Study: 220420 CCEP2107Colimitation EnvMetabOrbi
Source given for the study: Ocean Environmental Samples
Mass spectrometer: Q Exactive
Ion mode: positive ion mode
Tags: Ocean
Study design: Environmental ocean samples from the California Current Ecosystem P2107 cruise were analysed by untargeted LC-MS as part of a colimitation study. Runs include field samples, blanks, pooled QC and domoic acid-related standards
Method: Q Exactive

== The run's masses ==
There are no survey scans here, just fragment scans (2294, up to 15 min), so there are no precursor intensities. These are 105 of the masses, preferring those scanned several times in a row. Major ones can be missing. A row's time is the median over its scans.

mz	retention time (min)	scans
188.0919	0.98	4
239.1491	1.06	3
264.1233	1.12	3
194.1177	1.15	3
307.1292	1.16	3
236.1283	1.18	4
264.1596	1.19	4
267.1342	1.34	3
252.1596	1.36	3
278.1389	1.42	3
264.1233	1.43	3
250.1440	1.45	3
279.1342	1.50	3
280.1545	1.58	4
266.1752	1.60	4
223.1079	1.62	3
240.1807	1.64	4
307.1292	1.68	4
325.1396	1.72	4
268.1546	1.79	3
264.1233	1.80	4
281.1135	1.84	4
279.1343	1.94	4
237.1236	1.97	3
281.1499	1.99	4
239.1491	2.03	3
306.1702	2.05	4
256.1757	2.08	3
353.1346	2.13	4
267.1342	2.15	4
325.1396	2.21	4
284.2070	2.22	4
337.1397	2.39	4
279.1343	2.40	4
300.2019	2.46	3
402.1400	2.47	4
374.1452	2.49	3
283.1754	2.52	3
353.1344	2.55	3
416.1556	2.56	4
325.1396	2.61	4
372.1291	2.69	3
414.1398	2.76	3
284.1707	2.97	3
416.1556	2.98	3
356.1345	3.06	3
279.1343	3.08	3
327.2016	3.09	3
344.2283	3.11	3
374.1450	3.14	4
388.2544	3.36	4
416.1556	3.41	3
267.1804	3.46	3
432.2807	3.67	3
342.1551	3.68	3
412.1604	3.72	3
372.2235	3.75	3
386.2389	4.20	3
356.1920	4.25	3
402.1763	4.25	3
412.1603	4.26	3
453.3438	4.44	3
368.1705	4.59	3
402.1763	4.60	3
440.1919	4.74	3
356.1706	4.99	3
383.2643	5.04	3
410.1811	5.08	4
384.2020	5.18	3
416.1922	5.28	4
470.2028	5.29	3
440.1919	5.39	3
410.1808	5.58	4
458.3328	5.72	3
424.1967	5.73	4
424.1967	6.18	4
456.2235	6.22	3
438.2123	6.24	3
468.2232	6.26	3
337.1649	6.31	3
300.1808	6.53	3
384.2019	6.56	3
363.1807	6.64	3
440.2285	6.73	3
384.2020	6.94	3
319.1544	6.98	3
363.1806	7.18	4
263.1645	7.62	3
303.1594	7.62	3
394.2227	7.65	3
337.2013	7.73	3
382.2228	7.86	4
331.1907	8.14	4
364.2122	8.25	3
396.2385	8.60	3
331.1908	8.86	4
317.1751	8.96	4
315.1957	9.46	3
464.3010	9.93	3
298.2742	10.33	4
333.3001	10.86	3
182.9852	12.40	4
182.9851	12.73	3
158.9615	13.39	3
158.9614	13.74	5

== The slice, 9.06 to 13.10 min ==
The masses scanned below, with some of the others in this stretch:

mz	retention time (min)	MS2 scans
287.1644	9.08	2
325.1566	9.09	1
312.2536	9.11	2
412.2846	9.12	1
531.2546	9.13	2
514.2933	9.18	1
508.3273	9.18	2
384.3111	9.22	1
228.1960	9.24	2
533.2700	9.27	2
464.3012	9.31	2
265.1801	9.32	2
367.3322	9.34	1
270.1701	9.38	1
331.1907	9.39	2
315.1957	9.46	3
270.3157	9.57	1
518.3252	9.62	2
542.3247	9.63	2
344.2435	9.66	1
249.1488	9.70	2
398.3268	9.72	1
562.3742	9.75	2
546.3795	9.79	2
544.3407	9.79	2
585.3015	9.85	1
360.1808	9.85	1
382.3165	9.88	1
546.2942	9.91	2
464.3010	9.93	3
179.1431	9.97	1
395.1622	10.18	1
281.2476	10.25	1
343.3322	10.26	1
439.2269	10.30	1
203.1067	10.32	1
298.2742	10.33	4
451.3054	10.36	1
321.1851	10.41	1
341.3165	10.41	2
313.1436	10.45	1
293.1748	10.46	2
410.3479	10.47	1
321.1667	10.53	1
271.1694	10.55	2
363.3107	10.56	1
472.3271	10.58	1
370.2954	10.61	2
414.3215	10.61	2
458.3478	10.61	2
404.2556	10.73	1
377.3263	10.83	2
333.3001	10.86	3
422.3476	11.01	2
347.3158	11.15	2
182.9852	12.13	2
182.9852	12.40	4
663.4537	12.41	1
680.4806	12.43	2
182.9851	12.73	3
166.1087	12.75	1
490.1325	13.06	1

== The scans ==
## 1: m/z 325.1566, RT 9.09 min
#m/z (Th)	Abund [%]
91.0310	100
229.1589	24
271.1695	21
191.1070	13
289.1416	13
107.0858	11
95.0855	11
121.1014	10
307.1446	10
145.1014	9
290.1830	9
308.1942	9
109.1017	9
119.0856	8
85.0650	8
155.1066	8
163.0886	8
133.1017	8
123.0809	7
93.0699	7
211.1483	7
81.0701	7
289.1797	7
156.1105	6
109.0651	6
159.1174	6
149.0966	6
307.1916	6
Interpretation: Small ions: 159.1174 C12H15+, 155.1066 C9H15O2+, 149.0966 C10H13O+, 145.1014 C11H13+, 133.1017 C10H13+, 123.0809 C8H11O+, 121.1014 C9H13+, 119.0856 C9H11+, 109.1017 C8H13+, 109.0651 C7H9O+, 107.0858 C8H11+, 95.0855 C7H11+, 93.0699 C7H9+, 85.0650 C5H9O+, 81.0701 C6H9+. Tentative formulas, best first: C17H26O4P+, score 0.33.

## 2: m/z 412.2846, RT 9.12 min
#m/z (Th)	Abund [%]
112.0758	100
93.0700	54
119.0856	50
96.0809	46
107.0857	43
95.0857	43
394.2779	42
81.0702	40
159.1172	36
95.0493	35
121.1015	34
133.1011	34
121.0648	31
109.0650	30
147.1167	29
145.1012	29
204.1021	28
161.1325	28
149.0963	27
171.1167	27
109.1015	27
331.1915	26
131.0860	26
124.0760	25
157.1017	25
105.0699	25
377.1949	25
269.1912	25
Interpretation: Composition C26H38NO3+; not identified further. (p = 0.99).
Peak formulas, by exact mass:
- 81.0702 C6H9+
- 93.0700 C7H9+
- 95.0493 C6H7O+
- 95.0857 C7H11+
- 96.0809 C6H10N+
- 105.0699 C8H9+
- 107.0857 C8H11+
- 109.0650 C7H9O+
- 109.1015 C8H13+
- 112.0758 C6H10NO+
- 119.0856 C9H11+
- 121.0648 C8H9O+
- 121.1015 C9H13+
- 124.0760 C7H10NO+
- 131.0860 C10H11+
- 133.1011 C10H13+
- 145.1012 C11H13+
- 147.1167 C11H15+
- 149.0963 C10H13O+
- 157.1017 C12H13+
- 159.1172 C12H15+
- 161.1325 C12H17+
- 171.1167 C13H15+
- 204.1021 C12H14NO2+
- 269.1912 C19H25O+ (loss of C7H13NO2)

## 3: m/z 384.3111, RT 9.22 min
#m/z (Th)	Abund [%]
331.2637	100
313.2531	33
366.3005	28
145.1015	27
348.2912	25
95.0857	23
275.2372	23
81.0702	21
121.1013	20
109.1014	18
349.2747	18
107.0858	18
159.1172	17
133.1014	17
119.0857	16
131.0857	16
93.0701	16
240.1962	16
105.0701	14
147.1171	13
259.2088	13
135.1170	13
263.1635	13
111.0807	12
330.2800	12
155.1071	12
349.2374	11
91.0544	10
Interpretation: Composition C22H42NO4+; not identified further. (p = 1.00).
Peak formulas, by exact mass:
- 81.0702 C6H9+
- 91.0544 C7H7+
- 93.0701 C7H9+
- 95.0857 C7H11+
- 105.0701 C8H9+
- 107.0858 C8H11+
- 109.1014 C8H13+
- 111.0807 C7H11O+
- 119.0857 C9H11+
- 121.1013 C9H13+
- 131.0857 C10H11+
- 133.1014 C10H13+
- 135.1170 C10H15+
- 145.1015 C11H13+
- 147.1171 C11H15+
- 155.1071 C9H15O2+
- 159.1172 C12H15+
- 240.1962 C14H26NO2+ (loss of C8H16O2)
- 275.2372 C19H31O+
- 313.2531 C22H33O+
- 330.2800 C22H36NO+ (loss of 3 H2O)
- 331.2637 C22H35O2+ (loss of 2 H2O + NH3)
- 348.2912 C22H38NO2+ (loss of 2 H2O)
- 349.2747 C22H37O3+ (loss of H2O + NH3)
- 366.3005 C22H40NO3+ (loss of H2O)

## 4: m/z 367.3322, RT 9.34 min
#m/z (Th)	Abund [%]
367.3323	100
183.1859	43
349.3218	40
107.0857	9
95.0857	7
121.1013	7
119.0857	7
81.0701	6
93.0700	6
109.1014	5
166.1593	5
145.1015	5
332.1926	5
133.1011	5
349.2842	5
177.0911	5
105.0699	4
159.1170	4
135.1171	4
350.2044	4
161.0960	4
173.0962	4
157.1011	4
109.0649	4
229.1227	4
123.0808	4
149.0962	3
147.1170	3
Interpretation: Likely formula C22H42N2O2 ([M+H]+, ion C22H43N2O2+). (p = 0.87).
Possible structures for C22H42N2O2 [M+H]+ (probability):
- 1,13-diazacyclotetracosane-2,14-dione, O=C1CCCCCCCCCCNC(=O)CCCCCCCCCCN1, p=0.27
- none of these, p=0.73
Peak formulas, by exact mass:
- 81.0701 C6H9+
- 93.0700 C7H9+
- 95.0857 C7H11+
- 105.0699 C8H9+
- 107.0857 C8H11+
- 109.0649 C7H9O+
- 109.1014 C8H13+
- 119.0857 C9H11+
- 121.1013 C9H13+
- 123.0808 C8H11O+
- 133.1011 C10H13+
- 135.1171 C10H15+
- 145.1015 C11H13+
- 147.1170 C11H15+
- 149.0962 C10H13O+
- 157.1011 C12H13+
- 159.1170 C12H15+
- 161.0960 C11H13O+
- 166.1593 C11H20N+
- 173.0962 C12H13O+
- 177.0911 C11H13O2+
- 183.1859 C11H23N2+ (loss of C11H20O2)
- 349.3218 C22H41N2O+ (loss of H2O)
- 367.3323 precursor

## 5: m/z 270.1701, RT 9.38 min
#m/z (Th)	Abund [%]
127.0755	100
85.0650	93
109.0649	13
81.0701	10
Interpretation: Precursor ion composition C14H24NO4+; no structure assigned.
Peak formulas, by exact mass:
- 81.0701 C6H9+ (loss of C8H15NO4)
- 85.0650 C5H9O+ (loss of C9H15NO3)
- 109.0649 C7H9O+ (loss of C7H15NO3)
- 127.0755 C7H11O2+ (loss of C7H13NO2)

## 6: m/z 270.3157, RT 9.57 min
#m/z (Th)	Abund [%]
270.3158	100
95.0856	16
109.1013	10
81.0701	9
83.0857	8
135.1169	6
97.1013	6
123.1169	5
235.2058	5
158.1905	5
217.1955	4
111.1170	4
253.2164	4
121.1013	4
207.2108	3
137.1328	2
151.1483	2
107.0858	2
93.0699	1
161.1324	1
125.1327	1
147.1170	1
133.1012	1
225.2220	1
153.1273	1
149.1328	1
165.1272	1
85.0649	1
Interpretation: Best ion formula, uncertain: C18H40N+.

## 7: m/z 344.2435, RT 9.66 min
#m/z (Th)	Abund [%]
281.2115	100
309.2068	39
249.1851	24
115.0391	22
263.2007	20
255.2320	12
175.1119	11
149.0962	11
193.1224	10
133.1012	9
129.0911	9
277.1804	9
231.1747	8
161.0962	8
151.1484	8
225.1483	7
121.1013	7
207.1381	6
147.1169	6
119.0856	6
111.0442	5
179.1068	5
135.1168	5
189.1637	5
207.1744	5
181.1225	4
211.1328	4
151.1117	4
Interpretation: Likely formula C18H30O5 ([M+NH4]+, ion C18H34NO5+). (p = 0.99).
Peak formulas, by exact mass:
- 111.0442 C6H7O2+
- 115.0391 C5H7O3+
- 119.0856 C9H11+
- 121.1013 C9H13+
- 129.0911 C7H13O2+
- 133.1012 C10H13+
- 135.1168 C10H15+
- 147.1169 C11H15+
- 149.0962 C10H13O+
- 151.1117 C10H15O+ (loss of C8H19NO4)
- 151.1484 C11H19+ (loss of C7H15NO5)
- 161.0962 C11H13O+
- 175.1119 C12H15O+
- 179.1068 C11H15O2+
- 181.1225 C11H17O2+ (loss of C7H17NO3)
- 189.1637 C14H21+
- 207.1744 C14H23O+ (loss of C4H11NO4)
- 211.1328 C12H19O3+ (loss of C6H15NO2)
- 225.1483 C13H21O3+ (loss of C5H13NO2)
- 231.1747 C16H23O+
- 249.1851 C16H25O2+
- 255.2320 C16H31O2+ (loss of C2H3NO3)
- 263.2007 C17H27O2+
- 277.1804 C17H25O3+
- 281.2115 C17H29O3+ (loss of CH5NO2)
- 309.2068 C18H29O4+ (loss of H2O + NH3)

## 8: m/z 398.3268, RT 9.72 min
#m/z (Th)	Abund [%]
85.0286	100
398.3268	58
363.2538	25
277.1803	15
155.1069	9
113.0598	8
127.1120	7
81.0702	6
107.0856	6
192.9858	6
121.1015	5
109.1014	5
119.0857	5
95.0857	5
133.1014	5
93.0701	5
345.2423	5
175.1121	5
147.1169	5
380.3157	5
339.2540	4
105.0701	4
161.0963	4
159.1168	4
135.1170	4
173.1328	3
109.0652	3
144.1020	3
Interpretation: CAR 16:1, C23H43NO4, [M+H]+; acylcarnitine by its class-specific fragments.
Peak formulas, by exact mass:
- 81.0702 C6H9+
- 85.0286 C4H5O2+
- 93.0701 C7H9+
- 95.0857 C7H11+
- 105.0701 C8H9+
- 107.0856 C8H11+
- 109.1014 C8H13+
- 113.0598 C6H9O2+
- 119.0857 C9H11+
- 121.1015 C9H13+
- 127.1120 C8H15O+
- 133.1014 C10H13+
- 147.1169 C11H15+
- 155.1069 C9H15O2+
- 175.1121 C12H15O+
- 339.2540 C20H35O4+ (loss of C3H9N)
- 380.3157 C23H42NO3+ (loss of H2O)
- 398.3268 precursor

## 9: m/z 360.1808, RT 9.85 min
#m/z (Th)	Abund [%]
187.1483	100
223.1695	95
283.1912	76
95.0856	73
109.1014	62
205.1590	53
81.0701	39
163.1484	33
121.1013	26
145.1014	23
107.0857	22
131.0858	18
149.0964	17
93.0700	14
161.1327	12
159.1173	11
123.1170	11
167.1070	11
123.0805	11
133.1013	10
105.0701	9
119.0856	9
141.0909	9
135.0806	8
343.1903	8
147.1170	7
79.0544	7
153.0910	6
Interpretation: Composition C20H26NO5+; not identified further. (p = 0.91).
Peak formulas, by exact mass:
- 79.0544 C6H7+
- 81.0701 C6H9+
- 93.0700 C7H9+
- 95.0856 C7H11+
- 105.0701 C8H9+
- 107.0857 C8H11+
- 109.1014 C8H13+
- 119.0856 C9H11+
- 121.1013 C9H13+
- 123.0805 C8H11O+
- 123.1170 C9H15+
- 131.0858 C10H11+
- 133.1013 C10H13+
- 135.0806 C9H11O+
- 141.0909 C8H13O2+
- 145.1014 C11H13+
- 147.1170 C11H15+
- 149.0964 C10H13O+
- 153.0910 C9H13O2+
- 159.1173 C12H15+
- 161.1327 C12H17+ (loss of C8H9NO5)
- 163.1484 C12H19+ (loss of C8H7NO5)
- 167.1070 C10H15O2+ (loss of C10H11NO3)
- 187.1483 C14H19+ (loss of C6H7NO5)
- 205.1590 C14H21O+ (loss of C6H5NO4)
- 223.1695 C14H23O2+ (loss of C6H3NO3)

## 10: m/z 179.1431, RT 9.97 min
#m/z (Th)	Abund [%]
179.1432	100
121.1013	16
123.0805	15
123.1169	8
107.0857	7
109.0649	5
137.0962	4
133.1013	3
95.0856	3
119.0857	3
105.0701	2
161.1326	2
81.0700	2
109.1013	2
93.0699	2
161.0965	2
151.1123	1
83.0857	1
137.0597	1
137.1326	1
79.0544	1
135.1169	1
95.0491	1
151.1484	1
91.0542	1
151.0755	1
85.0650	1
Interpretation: Composition C12H19O+; not identified further. May be an in-source fragment. (p = 1.00).
Peak formulas, by exact mass:
- 79.0544 C6H7+ (loss of C6H12O)
- 81.0700 C6H9+ (loss of C6H10O)
- 83.0857 C6H11+ (loss of C6H8O)
- 91.0542 C7H7+ (loss of C5H12O)
- 93.0699 C7H9+ (loss of C5H10O)
- 95.0491 C6H7O+ (loss of C6H12)
- 95.0856 C7H11+ (loss of C5H8O)
- 105.0701 C8H9+ (loss of C4H10O)
- 107.0857 C8H11+ (loss of C4H8O)
- 109.0649 C7H9O+ (loss of C5H10)
- 109.1013 C8H13+ (loss of C4H6O)
- 119.0857 C9H11+ (loss of C3H8O)
- 121.1013 C9H13+ (loss of C3H6O)
- 123.0805 C8H11O+ (loss of C4H8)
- 123.1169 C9H15+ (loss of C3H4O)
- 133.1013 C10H13+ (loss of C2H6O)
- 135.1169 C10H15+ (loss of C2H4O)
- 137.0962 C9H13O+ (loss of C3H6)
- 137.1326 C10H17+ (loss of C2H2O)
- 151.1123 C10H15O+ (loss of C2H4)
- 151.1484 C11H19+ (loss of CO)
- 161.1326 C12H17+ (loss of H2O)
- 179.1432 precursor

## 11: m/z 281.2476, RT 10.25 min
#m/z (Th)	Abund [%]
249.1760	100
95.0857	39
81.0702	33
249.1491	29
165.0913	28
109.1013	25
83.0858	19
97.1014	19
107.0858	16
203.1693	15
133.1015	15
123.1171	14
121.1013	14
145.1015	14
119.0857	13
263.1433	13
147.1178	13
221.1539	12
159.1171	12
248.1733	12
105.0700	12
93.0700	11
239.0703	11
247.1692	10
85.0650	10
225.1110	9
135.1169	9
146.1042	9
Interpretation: Composition C18H33O2+; not identified further. (p = 0.99).
Peak formulas, by exact mass:
- 81.0702 C6H9+
- 83.0858 C6H11+ (loss of C12H22O2)
- 85.0650 C5H9O+ (loss of C13H24O)
- 93.0700 C7H9+ (loss of C11H24O2)
- 95.0857 C7H11+ (loss of C11H22O2)
- 97.1014 C7H13+ (loss of C11H20O2)
- 105.0700 C8H9+
- 107.0858 C8H11+ (loss of C10H22O2)
- 109.1013 C8H13+ (loss of C10H20O2)
- 119.0857 C9H11+
- 121.1013 C9H13+ (loss of C9H20O2)
- 123.1171 C9H15+ (loss of C9H18O2)
- 133.1015 C10H13+
- 135.1169 C10H15+ (loss of C8H18O2)
- 145.1015 C11H13+
- 147.1178 C11H15+

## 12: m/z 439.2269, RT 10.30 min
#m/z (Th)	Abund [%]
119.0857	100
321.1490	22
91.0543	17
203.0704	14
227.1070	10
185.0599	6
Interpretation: Formula only (level 4): C30H30O3, [M+H]+.
Peak formulas, by exact mass:
- 91.0543 C7H7+
- 119.0857 C9H11+
- 185.0599 C12H9O2+
- 203.0704 C12H11O3+
- 227.1070 C15H15O2+
- 321.1490 C21H21O3+ (loss of C9H10)

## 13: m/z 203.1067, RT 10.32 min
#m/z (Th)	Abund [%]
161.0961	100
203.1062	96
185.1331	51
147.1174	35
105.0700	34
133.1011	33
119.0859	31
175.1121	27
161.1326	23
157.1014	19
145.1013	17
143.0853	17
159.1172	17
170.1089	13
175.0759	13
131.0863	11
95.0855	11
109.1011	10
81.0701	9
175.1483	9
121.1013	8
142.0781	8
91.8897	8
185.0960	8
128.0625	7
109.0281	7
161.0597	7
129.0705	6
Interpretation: Composition C13H15O2+; not identified further. (p = 1.00).
Peak formulas, by exact mass:
- 81.0701 C6H9+ (loss of C7H6O2)
- 95.0855 C7H11+ (loss of C6H4O2)
- 105.0700 C8H9+ (loss of C5H6O2)
- 109.0281 C6H5O2+ (loss of C7H10)
- 119.0859 C9H11+ (loss of C4H4O2)
- 121.1013 C9H13+ (loss of C4H2O2)
- 129.0705 C10H9+ (loss of C3H6O2)
- 131.0863 C10H11+ (loss of C3H4O2)
- 133.1011 C10H13+ (loss of C3H2O2)
- 143.0853 C11H11+ (loss of C2H4O2)
- 145.1013 C11H13+ (loss of C2H2O2)
- 147.1174 C11H15+ (loss of C2O2)
- 157.1014 C12H13+ (loss of CH2O2)
- 159.1172 C12H15+ (loss of CO2)
- 161.0597 C10H9O2+ (loss of C3H6)
- 161.0961 C11H13O+ (loss of C2H2O)
- 175.0759 C11H11O2+ (loss of C2H4)
- 175.1121 C12H15O+ (loss of CO)
- 185.0960 C13H13O+ (loss of H2O)
- 203.1062 precursor

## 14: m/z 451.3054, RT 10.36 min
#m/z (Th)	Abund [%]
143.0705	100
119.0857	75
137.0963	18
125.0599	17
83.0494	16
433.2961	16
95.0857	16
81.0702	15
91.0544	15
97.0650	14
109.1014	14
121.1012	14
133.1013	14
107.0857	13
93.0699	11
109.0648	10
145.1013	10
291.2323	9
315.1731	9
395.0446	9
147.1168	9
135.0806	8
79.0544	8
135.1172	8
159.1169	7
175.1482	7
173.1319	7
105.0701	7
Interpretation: Composition C26H43O6+; not identified further. (p = 0.97).
Peak formulas, by exact mass:
- 79.0544 C6H7+
- 81.0702 C6H9+
- 83.0494 C5H7O+
- 91.0544 C7H7+
- 93.0699 C7H9+
- 95.0857 C7H11+
- 97.0650 C6H9O+
- 105.0701 C8H9+
- 107.0857 C8H11+
- 109.0648 C7H9O+
- 109.1014 C8H13+
- 119.0857 C9H11+
- 121.1012 C9H13+
- 125.0599 C7H9O2+
- 133.1013 C10H13+
- 135.0806 C9H11O+
- 135.1172 C10H15+
- 137.0963 C9H13O+
- 143.0705 C7H11O3+
- 145.1013 C11H13+
- 147.1168 C11H15+
- 159.1169 C12H15+
- 173.1319 C13H17+
- 175.1482 C13H19+
- 291.2323 C19H31O2+ (loss of C7H12O4)
- 433.2961 C26H41O5+ (loss of H2O)

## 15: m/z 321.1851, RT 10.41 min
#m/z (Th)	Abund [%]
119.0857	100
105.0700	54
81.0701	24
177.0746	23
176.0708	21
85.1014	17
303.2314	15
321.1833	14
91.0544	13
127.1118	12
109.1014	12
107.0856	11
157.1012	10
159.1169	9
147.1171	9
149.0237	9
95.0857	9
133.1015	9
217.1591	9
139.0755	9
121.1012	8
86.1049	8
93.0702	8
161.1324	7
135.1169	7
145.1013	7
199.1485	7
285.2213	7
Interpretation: Composition C22H25O2+; not identified further. May be an in-source fragment. (p = 0.97).
Peak formulas, by exact mass:
- 81.0701 C6H9+
- 85.1014 C6H13+
- 91.0544 C7H7+
- 93.0702 C7H9+
- 95.0857 C7H11+
- 105.0700 C8H9+
- 107.0856 C8H11+
- 109.1014 C8H13+
- 119.0857 C9H11+
- 121.1012 C9H13+
- 127.1118 C8H15O+ (loss of C14H10O)
- 133.1015 C10H13+ (loss of C12H12O2)
- 135.1169 C10H15+ (loss of C12H10O2)
- 139.0755 C8H11O2+ (loss of C14H14)
- 145.1013 C11H13+ (loss of C11H12O2)
- 147.1171 C11H15+ (loss of C11H10O2)
- 157.1012 C12H13+ (loss of C10H12O2)
- 159.1169 C12H15+ (loss of C10H10O2)
- 161.1324 C12H17+ (loss of C10H8O2)
- 199.1485 C15H19+ (loss of C7H6O2)
- 217.1591 C15H21O+ (loss of C7H4O)
- 321.1833 precursor

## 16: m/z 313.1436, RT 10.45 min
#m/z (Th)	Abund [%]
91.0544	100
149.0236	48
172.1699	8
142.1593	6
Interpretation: Benzyl butyl phthalate, CCCCOC(=O)c1ccccc1C(=O)OCc1ccccc1 or a close isomer (C19H20O4, [M+H]+). (p = 0.92). Likely class: Benzene and substituted derivatives.
Peak formulas, by exact mass:
- 91.0544 C7H7+
- 149.0236 C8H5O3+ (loss of C11H16O)

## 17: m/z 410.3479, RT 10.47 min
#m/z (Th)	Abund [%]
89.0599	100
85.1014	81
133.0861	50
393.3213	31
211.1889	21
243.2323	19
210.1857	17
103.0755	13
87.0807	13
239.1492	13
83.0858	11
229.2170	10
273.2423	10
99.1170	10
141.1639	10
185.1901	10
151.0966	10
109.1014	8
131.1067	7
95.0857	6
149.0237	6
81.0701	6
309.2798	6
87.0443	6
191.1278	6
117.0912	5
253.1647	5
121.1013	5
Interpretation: Likely formula C21H44O6 ([M+NH4]+, ion C21H48NO6+). (p = 0.95). Likely class: Organooxygen compounds.
Peak formulas, by exact mass:
- 81.0701 C6H9+
- 83.0858 C6H11+
- 85.1014 C6H13+
- 87.0443 C4H7O2+
- 87.0807 C5H11O+
- 95.0857 C7H11+
- 99.1170 C7H15+
- 103.0755 C5H11O2+
- 109.1014 C8H13+
- 117.0912 C6H13O2+
- 121.1013 C9H13+
- 131.1067 C7H15O2+
- 141.1639 C10H21+
- 151.0966 C6H15O4+
- 185.1901 C12H25O+
- 191.1278 C9H19O4+
- 210.1857 C13H24NO+
- 239.1492 C10H23O6+ (loss of C11H25N)
- 253.1647 C11H25O6+ (loss of C10H23N)
- 309.2798 C20H37O2+
- 393.3213 C21H45O6+ (loss of NH3)

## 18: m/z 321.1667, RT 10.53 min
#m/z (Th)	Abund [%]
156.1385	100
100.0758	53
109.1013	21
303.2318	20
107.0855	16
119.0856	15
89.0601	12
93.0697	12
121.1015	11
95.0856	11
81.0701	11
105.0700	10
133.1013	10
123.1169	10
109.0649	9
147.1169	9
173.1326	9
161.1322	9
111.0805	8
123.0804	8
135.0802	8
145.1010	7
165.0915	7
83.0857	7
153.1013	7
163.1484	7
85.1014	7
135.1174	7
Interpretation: Small ions: 165.0915 C10H13O2+, 163.1484 C12H19+, 161.1322 C12H17+, 156.1385 C9H18NO+, 147.1169 C11H15+, 145.1010 C11H13+, 135.1174 C10H15+, 135.0802 C9H11O+, 133.1013 C10H13+, 123.1169 C9H15+, 123.0804 C8H11O+, 121.1015 C9H13+, 119.0856 C9H11+, 111.0805 C7H11O+, 109.1013 C8H13+, 109.0649 C7H9O+, 107.0855 C8H11+, 105.0700 C8H9+, 100.0758 C5H10NO+, 95.0856 C7H11+, 93.0697 C7H9+, 89.0601 C4H9O2+, 85.1014 C6H13+, 83.0857 C6H11+, 81.0701 C6H9+.

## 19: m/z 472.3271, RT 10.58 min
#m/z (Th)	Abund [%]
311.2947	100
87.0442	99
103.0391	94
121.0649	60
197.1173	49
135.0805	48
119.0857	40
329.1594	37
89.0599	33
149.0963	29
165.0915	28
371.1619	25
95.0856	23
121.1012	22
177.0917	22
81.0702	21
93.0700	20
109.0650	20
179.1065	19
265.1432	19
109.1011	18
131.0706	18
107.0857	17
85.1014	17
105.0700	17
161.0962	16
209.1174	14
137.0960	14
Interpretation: Tentatively CCCCCCCCCc1ccc(OCCOCCOCCOCCOCC(=O)O)cc1 or a related isomer (C25H42O7, [M+NH4]+). (p = 0.52).
Possible structures for C25H42O7 [M+NH4]+ (probability):
- CCCCCCCCCc1ccc(OCCOCCOCCOCCOCC(=O)O)cc1, p=0.21
- CCC(C)CCC(CC)c1ccc(OCCOCCOCCOCCOCC(=O)O)cc1, p=0.09
- CCCCCCC(C)(C)c1ccc(OCCOCCOCCOCCOCC(=O)O)cc1 (in silico), p=0.05
- none of these, p=0.65
Peak formulas, by exact mass:
- 81.0702 C6H9+
- 85.1014 C6H13+
- 87.0442 C4H7O2+
- 93.0700 C7H9+
- 95.0856 C7H11+
- 103.0391 C4H7O3+
- 105.0700 C8H9+
- 107.0857 C8H11+
- 109.0650 C7H9O+
- 109.1011 C8H13+
- 119.0857 C9H11+
- 121.0649 C8H9O+
- 121.1012 C9H13+
- 131.0706 C6H11O3+
- 135.0805 C9H11O+
- 137.0960 C9H13O+
- 149.0963 C10H13O+
- 161.0962 C11H13O+
- 165.0915 C10H13O2+
- 177.0917 C11H13O2+
- 179.1065 C11H15O2+
- 197.1173 C11H17O3+
- 209.1174 C12H17O3+
- 311.2947 C20H39O2+ (loss of C5H7NO5)
- 329.1594 C16H25O7+ (loss of C9H21N)

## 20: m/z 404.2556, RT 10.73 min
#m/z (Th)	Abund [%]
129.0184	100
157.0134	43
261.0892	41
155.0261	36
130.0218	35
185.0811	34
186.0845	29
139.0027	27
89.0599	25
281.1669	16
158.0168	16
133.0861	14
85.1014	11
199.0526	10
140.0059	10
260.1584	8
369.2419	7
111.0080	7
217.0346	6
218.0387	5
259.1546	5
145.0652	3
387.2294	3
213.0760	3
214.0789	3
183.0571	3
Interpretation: Small ions: 157.0134 C6H5O5+, 133.0861 C6H13O3+, 129.0184 C5H5O4+, 111.0080 C5H3O3+, 89.0599 C4H9O2+, 85.1014 C6H13+. Possible markers: 89.0599 (polyethylene glycol unit).

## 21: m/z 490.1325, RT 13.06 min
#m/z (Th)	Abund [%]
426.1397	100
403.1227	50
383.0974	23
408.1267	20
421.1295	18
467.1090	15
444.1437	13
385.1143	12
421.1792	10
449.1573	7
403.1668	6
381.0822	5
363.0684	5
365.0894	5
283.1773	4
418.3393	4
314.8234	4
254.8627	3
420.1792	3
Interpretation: Tentative formulas, best first: C21H25NNaO11+, score 0.65. The first would be C21H25NO11 as [M+Na]+. Assuming C21H25NNaO11+: fragments: 426.1397 C19H24NO10+, 408.1267 C17H23NNaO9+, 385.1143 C17H21O10+, 383.0974 C17H19O10+, 381.0822 C17H17O10+, 363.0684 C15H16NaO9+.

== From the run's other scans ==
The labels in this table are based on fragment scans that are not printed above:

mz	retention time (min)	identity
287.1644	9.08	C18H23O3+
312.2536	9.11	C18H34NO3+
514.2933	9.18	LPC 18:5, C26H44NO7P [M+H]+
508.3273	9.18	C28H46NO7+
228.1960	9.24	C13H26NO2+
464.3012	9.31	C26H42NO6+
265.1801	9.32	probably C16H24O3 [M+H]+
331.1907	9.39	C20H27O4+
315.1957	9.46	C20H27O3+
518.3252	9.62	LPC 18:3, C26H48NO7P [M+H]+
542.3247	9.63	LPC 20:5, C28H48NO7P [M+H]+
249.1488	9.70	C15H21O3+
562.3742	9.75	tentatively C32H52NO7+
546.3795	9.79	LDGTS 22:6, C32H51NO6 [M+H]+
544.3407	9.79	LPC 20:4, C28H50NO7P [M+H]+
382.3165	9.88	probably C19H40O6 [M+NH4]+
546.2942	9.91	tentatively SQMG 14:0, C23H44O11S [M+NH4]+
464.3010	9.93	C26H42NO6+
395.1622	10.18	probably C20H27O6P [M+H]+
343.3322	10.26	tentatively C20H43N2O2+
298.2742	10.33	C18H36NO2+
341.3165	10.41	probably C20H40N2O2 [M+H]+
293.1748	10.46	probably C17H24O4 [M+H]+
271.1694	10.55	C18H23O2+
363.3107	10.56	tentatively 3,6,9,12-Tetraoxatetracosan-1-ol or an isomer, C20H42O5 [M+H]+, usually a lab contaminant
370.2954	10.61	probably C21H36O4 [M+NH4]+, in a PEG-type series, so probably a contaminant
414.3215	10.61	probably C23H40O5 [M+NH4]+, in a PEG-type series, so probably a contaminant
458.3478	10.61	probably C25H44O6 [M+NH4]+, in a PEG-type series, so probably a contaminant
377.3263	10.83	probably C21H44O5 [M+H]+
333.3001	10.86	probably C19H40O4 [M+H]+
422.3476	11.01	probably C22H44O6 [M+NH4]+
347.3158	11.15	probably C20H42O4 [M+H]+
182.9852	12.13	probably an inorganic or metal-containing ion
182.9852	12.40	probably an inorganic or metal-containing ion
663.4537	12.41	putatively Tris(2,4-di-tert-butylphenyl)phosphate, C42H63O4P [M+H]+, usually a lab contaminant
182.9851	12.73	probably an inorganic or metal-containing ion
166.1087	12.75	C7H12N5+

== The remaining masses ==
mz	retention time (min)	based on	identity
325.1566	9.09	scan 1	unlabelled
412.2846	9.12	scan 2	C26H38NO3+
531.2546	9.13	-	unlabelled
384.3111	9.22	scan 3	C22H42NO4+
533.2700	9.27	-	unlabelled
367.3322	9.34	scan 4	probably C22H42N2O2 [M+H]+
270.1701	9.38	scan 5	C14H24NO4+
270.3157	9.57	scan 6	tentatively C18H40N+
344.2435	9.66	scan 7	probably C18H30O5 [M+NH4]+
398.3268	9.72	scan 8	CAR 16:1, C23H43NO4 [M+H]+
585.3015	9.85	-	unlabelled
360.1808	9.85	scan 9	C20H26NO5+
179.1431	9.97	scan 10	C12H19O+
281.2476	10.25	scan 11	C18H33O2+
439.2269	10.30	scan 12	probably C30H30O3 [M+H]+
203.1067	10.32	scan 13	C13H15O2+
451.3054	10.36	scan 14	C26H43O6+
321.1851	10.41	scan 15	probably C22H25O2+
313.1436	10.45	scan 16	Benzyl butyl phthalate or an isomer, C19H20O4 [M+H]+, usually a lab contaminant
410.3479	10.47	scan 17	probably C21H44O6 [M+NH4]+
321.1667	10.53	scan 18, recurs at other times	unlabelled (perhaps background, or a peak's tail)
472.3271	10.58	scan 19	tentatively CCCCCCCCCc1ccc(OCCOCCOCCOCCOCC(=O)O)cc1 or an isomer, C25H42O7 [M+NH4]+, usually a lab contaminant
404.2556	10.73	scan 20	unlabelled
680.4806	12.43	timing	probably [M+NH4]+ of the molecule that gives 663.4537 (putatively Tris(2,4-di-tert-butylphenyl)phosphate), usually a lab contaminant
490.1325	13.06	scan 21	unlabelled

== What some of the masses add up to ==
- At 12.41 min, 2 masses probably come from one molecule, putatively Tris(2,4-di-tert-butylphenyl)phosphate (C42H63O4P), usually a lab contaminant: 663.4537 [M+H]+ and 680.4806 [M+NH4]+.